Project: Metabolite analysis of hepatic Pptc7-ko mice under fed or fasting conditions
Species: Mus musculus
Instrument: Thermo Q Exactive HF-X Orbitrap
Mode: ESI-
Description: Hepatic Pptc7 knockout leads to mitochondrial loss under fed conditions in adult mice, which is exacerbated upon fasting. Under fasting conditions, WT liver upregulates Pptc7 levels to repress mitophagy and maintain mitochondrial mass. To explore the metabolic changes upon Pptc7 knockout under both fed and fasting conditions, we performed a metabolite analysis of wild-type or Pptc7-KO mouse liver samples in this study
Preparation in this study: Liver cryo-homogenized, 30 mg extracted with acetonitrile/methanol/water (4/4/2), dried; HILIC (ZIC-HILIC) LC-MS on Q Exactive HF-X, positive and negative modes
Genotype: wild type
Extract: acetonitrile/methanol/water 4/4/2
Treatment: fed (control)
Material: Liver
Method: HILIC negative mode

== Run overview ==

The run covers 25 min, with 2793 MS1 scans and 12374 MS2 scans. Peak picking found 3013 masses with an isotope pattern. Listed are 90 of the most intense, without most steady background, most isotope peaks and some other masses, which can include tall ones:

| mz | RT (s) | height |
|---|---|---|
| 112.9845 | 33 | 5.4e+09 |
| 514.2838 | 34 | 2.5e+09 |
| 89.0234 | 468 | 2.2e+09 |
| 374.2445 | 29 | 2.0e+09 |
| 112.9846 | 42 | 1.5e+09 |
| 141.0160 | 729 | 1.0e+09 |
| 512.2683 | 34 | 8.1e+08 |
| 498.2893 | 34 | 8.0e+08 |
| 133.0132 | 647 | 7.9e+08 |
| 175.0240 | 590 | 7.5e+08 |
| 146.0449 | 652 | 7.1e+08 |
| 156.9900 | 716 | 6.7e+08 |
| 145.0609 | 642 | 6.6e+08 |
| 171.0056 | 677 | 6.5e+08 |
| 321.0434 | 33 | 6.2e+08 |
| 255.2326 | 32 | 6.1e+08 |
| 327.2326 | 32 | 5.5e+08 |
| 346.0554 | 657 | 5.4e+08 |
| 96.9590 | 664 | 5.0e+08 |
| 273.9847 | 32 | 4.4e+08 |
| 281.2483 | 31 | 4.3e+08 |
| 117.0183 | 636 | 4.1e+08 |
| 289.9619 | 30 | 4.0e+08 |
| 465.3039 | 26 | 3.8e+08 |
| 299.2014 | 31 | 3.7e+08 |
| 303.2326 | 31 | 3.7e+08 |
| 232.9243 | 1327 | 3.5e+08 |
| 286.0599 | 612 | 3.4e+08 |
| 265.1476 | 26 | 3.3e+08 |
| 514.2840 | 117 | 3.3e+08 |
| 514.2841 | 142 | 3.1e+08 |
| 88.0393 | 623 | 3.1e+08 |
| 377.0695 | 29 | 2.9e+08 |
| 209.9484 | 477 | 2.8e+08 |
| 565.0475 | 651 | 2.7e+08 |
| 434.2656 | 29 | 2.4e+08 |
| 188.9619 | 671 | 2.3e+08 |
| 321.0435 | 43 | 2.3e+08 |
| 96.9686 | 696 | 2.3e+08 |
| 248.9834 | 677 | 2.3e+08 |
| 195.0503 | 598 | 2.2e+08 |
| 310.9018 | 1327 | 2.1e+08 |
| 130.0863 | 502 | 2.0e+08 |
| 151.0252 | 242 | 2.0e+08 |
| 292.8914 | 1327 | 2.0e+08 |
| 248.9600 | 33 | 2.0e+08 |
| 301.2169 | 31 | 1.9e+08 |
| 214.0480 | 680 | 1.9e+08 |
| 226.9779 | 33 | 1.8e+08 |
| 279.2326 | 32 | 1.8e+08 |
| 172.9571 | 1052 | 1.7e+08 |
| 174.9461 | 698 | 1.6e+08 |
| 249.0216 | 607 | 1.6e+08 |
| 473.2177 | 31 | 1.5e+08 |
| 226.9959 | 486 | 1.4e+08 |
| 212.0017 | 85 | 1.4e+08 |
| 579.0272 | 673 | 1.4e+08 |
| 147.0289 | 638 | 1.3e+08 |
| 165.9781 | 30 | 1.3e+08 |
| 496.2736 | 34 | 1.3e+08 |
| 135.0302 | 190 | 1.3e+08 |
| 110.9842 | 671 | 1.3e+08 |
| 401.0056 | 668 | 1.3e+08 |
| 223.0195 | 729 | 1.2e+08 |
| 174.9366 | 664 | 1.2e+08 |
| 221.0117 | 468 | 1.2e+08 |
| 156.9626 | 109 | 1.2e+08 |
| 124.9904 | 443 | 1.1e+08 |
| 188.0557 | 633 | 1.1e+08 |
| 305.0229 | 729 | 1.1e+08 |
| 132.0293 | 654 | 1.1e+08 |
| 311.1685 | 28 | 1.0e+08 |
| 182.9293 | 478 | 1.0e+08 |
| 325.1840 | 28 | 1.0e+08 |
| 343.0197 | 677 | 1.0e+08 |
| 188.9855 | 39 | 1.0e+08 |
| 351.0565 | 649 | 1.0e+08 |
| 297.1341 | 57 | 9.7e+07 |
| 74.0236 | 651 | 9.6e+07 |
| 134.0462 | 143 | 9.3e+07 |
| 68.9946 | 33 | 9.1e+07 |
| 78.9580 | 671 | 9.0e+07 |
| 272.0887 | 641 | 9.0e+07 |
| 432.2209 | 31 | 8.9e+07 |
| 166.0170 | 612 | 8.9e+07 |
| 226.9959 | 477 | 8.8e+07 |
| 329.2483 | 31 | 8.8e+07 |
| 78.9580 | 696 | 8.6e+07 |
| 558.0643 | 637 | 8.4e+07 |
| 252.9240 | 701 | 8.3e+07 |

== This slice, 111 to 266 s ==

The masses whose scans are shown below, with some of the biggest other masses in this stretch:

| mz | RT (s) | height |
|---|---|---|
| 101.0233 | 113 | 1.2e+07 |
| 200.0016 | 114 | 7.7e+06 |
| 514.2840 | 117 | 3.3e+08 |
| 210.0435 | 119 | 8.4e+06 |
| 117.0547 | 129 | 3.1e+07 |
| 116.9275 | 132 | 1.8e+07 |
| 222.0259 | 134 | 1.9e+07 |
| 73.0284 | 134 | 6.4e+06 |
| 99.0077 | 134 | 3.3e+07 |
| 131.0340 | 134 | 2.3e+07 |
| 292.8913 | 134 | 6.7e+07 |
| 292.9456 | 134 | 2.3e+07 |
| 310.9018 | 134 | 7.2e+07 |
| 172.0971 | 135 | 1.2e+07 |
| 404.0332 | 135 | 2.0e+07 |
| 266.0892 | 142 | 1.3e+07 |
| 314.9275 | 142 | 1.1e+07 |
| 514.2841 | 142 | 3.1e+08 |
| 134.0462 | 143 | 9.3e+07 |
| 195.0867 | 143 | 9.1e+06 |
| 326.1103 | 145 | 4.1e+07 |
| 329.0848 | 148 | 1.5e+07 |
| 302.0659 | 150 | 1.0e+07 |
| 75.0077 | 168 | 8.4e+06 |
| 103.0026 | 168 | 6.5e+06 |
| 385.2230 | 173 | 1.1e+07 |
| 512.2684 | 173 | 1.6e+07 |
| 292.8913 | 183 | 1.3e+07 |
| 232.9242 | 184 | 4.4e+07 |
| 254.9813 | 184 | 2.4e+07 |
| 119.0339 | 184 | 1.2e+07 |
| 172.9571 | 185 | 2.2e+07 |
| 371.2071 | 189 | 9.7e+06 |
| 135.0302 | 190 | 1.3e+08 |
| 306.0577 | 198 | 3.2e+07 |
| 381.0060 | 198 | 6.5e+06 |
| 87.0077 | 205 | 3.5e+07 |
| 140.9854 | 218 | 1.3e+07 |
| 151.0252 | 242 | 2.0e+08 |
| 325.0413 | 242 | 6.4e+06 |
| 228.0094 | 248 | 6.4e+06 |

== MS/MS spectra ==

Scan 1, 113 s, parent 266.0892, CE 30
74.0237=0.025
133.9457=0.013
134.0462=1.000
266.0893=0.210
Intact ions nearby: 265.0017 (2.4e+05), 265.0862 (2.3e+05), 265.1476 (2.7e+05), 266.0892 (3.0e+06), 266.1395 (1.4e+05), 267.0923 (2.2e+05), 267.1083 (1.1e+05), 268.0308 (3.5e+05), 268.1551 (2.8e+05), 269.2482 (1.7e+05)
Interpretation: [M-H]- of C10H13N5O4, probably Adenosine, Nc1ncnc2c1ncn2C1OC(CO)C(O)C1O. Confidence 0.79.
Annotated peaks: 134.0462 = C5H4N5- deprotonated adenine; 266.0893 = C10H12N5O4- (precursor)
Chance of each structure for C10H13N5O4 [M-H]-: Adenosine, Nc1ncnc2c1ncn2C1OC(CO)C(O)C1O (79%); not listed (21%)

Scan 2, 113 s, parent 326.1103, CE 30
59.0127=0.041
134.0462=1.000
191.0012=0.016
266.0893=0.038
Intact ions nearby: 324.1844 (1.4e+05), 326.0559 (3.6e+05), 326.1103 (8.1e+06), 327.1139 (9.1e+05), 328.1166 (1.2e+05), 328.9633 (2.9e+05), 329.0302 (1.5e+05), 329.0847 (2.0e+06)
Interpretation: Elutes with scan 1, and the two masses fit one molecule, C10H13N5O4, as [M-H]- there and [M+CH3COO]- here. [M+CH3COO]- of C10H13N5O4, probably Adenosine, Nc1ncnc2c1ncn2C1OC(CO)C(O)C1O. Confidence 0.72. Class: Purine nucleosides.
Annotated peaks: 59.0127 = C2H3O2-; 134.0462 = C5H4N5- deprotonated adenine
Chance of each structure for C10H13N5O4 [M+CH3COO]-: Adenosine, Nc1ncnc2c1ncn2C1OC(CO)C(O)C1O (72%); not listed (28%)

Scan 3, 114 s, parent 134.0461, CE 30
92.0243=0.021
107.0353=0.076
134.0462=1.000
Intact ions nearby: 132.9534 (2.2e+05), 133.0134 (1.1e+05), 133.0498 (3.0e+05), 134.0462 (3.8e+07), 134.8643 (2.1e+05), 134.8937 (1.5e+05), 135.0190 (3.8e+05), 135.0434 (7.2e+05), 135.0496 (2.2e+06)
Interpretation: Reads as inorganic or metal-containing ion. A better scan would help confirm this. Confidence 0.78.

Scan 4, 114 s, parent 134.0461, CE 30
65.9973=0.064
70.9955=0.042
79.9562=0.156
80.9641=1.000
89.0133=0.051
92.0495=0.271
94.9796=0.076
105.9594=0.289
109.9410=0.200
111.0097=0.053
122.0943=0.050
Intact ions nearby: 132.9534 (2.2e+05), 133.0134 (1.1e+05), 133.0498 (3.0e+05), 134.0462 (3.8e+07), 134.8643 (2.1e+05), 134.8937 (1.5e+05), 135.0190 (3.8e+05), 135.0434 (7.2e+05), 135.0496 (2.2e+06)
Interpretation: Reads as inorganic or metal-containing ion. Confidence 0.80.

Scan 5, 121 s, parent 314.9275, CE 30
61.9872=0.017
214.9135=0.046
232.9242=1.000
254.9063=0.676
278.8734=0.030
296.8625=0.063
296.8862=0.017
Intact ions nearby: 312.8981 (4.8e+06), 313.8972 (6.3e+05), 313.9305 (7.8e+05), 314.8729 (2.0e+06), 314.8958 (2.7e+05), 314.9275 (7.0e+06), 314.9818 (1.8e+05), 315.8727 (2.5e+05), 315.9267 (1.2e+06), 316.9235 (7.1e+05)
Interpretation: Reads as inorganic or metal-containing ion. Confidence 0.80.

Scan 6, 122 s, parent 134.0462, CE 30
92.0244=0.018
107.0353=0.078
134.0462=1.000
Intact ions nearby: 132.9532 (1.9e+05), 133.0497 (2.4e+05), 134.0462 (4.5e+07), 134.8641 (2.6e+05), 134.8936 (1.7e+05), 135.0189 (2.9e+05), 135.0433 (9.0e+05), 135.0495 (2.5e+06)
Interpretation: Reads as inorganic or metal-containing ion. A better scan would help confirm this. Confidence 0.78.

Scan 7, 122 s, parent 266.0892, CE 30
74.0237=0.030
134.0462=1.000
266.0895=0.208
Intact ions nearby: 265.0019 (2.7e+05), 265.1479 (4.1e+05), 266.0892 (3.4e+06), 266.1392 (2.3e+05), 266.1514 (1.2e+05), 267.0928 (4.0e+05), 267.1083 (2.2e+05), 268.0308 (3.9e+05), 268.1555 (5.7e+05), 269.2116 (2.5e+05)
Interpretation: Likely Adenosine, Nc1ncnc2c1ncn2C1OC(CO)C(O)C1O or a close isomer (C10H13N5O4, [M-H]-). Confidence 0.70.
Annotated peaks: 134.0462 = C5H4N5-; 266.0895 = C10H12N5O4- (precursor)
Chance of each structure for C10H13N5O4 [M-H]-: Adenosine, Nc1ncnc2c1ncn2C1OC(CO)C(O)C1O (48%); Nc1nncc2c1ncn2C1OC(CO)C(O)C1O (4%); not listed (48%)

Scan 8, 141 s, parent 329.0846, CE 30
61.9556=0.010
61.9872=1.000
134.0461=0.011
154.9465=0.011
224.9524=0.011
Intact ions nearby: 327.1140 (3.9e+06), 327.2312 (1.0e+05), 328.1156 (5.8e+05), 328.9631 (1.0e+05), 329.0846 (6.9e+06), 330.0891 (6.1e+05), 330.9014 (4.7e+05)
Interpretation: No formula scored well. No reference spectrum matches.

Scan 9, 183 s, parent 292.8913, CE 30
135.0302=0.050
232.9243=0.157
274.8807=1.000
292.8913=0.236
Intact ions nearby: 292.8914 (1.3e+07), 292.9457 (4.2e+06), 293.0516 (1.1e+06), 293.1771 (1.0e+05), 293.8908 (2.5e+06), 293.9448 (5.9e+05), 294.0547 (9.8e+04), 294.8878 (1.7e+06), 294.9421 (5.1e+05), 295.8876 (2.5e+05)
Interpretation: Ion formula probably C5H3Cl2O8S-. Confidence 0.69.
Annotated peaks: 232.9243 = C4H3Cl2O7- loss of COS; 274.8807 = C5HCl2O7S- loss of H2O; 292.8913 = C5H3Cl2O8S- (precursor)

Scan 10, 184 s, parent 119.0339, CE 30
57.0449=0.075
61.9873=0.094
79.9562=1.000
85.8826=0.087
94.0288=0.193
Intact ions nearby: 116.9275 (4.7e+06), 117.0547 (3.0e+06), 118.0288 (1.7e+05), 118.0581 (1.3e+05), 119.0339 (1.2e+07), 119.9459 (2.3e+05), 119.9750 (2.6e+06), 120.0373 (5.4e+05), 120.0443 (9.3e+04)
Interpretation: Ion formula probably C4H7O4-. A better scan would help confirm this. Some main peaks are unassigned, so the spectrum may be mixed.

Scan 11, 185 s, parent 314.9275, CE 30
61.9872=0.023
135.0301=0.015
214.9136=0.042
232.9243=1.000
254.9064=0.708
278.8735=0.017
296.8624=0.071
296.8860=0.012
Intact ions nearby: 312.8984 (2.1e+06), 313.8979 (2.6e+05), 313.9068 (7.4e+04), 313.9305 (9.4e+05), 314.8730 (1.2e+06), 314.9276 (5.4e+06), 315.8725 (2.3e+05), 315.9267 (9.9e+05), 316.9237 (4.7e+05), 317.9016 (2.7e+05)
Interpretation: Reads as inorganic or metal-containing ion. Confidence 0.80.

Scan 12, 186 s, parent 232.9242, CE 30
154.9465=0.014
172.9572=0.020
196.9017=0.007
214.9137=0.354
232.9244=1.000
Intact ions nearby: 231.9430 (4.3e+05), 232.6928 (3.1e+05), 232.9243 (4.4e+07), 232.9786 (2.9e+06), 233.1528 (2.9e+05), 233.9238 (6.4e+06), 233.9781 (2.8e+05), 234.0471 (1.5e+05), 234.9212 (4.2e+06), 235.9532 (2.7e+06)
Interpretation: Reads as inorganic or metal-containing ion. Confidence 0.80.

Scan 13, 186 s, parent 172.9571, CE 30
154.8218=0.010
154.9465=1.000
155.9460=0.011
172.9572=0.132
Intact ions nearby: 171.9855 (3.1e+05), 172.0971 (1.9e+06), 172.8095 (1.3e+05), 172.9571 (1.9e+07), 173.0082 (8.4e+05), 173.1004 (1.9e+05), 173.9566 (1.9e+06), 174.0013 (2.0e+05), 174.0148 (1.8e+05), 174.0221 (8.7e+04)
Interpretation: Reads as inorganic or metal-containing ion. A better scan would help confirm this. Confidence 0.77.

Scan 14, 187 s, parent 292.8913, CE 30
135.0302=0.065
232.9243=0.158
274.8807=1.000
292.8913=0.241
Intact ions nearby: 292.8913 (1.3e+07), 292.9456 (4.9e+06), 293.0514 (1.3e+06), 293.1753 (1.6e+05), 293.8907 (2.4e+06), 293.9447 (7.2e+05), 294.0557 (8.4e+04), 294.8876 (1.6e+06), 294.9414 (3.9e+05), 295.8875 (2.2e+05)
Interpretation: Ion formula probably C5H3Cl2O8S-. Confidence 0.69.
Annotated peaks: 232.9243 = C4H3Cl2O7- loss of COS; 274.8807 = C5HCl2O7S- loss of H2O; 292.8913 = C5H3Cl2O8S- (precursor)

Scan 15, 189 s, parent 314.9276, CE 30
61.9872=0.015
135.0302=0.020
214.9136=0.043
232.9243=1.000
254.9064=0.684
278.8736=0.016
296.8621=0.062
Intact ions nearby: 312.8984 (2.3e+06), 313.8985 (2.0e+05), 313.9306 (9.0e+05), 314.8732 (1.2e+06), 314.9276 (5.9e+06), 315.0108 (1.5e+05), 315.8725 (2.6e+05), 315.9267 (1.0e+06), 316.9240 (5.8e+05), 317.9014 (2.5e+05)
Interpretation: Reads as inorganic or metal-containing ion. Confidence 0.80.

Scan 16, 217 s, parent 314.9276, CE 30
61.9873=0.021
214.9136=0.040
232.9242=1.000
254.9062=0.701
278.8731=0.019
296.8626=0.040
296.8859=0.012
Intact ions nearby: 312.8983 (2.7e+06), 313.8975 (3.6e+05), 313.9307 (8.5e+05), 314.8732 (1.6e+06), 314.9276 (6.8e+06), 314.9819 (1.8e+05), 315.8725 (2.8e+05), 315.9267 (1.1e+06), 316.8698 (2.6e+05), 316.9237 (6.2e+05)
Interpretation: Reads as inorganic or metal-containing ion. Confidence 0.80.

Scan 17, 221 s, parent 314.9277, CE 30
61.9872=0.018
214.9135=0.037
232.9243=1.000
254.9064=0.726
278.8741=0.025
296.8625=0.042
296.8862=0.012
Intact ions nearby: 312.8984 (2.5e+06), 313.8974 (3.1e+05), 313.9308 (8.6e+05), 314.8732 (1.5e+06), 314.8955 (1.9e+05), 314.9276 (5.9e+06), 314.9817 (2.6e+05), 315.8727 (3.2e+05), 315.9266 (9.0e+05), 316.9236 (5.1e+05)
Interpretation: Reads as inorganic or metal-containing ion. Confidence 0.80.

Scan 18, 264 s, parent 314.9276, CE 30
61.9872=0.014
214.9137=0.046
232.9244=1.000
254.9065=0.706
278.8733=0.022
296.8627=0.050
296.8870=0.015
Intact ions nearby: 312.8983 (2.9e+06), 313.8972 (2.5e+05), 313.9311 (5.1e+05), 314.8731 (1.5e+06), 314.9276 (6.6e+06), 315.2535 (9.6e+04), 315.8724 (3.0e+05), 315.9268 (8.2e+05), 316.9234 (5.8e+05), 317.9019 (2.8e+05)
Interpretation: Reads as inorganic or metal-containing ion. Confidence 0.80.

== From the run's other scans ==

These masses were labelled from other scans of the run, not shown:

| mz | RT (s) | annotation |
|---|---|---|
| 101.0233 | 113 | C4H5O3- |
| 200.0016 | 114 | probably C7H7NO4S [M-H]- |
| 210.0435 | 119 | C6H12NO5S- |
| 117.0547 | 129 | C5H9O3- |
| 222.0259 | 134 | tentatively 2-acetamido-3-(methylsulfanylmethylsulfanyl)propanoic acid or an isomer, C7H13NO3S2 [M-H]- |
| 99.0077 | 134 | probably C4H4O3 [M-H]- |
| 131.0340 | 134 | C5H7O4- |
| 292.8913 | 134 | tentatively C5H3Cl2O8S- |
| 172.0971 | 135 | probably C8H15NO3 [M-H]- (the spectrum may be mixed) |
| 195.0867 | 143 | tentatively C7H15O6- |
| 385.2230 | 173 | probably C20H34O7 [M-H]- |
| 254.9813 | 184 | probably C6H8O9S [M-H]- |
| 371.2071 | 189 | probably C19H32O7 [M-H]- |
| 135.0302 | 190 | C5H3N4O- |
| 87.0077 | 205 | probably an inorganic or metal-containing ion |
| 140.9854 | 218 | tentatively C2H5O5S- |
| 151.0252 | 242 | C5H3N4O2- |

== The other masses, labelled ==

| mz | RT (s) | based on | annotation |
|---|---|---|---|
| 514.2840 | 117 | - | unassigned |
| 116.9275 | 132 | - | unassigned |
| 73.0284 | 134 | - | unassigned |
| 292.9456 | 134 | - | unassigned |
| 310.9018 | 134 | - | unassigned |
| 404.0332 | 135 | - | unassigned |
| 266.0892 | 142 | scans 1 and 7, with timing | probably [M-H]- of the molecule that gives 326.1103 (likely Adenosine) |
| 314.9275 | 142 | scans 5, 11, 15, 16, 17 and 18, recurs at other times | probably an inorganic or metal-containing ion (perhaps background, or a peak's tail) |
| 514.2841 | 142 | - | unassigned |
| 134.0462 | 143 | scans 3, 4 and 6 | probably an inorganic or metal-containing ion |
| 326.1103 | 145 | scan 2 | likely Adenosine, C10H13N5O4 [M+CH3COO]- |
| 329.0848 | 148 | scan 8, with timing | probably [M+NO3]- of the molecule that gives 326.1103 (likely Adenosine) |
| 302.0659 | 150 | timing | probably [M+Cl]- of the molecule that gives 326.1103 (likely Adenosine) |
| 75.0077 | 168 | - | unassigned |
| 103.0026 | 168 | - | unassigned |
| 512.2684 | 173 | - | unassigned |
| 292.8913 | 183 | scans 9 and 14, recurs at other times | tentatively C5H3Cl2O8S- (perhaps background, or a peak's tail) |
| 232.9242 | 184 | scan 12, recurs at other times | probably an inorganic or metal-containing ion (perhaps background, or a peak's tail) |
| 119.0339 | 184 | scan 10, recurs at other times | tentatively C4H7O4- (the spectrum may be mixed) (perhaps background, or a peak's tail) |
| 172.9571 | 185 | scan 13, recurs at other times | probably an inorganic or metal-containing ion (perhaps background, or a peak's tail) |
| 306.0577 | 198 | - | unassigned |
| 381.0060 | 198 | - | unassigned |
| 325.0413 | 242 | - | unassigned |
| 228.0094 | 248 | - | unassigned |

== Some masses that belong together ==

- At 145 s, 4 masses probably come from one molecule, likely Adenosine (C10H13N5O4): 326.1103 [M+CH3COO]-, 266.0892 [M-H]-, 302.0659 [M+Cl]- and 329.0848 [M+NO3]-.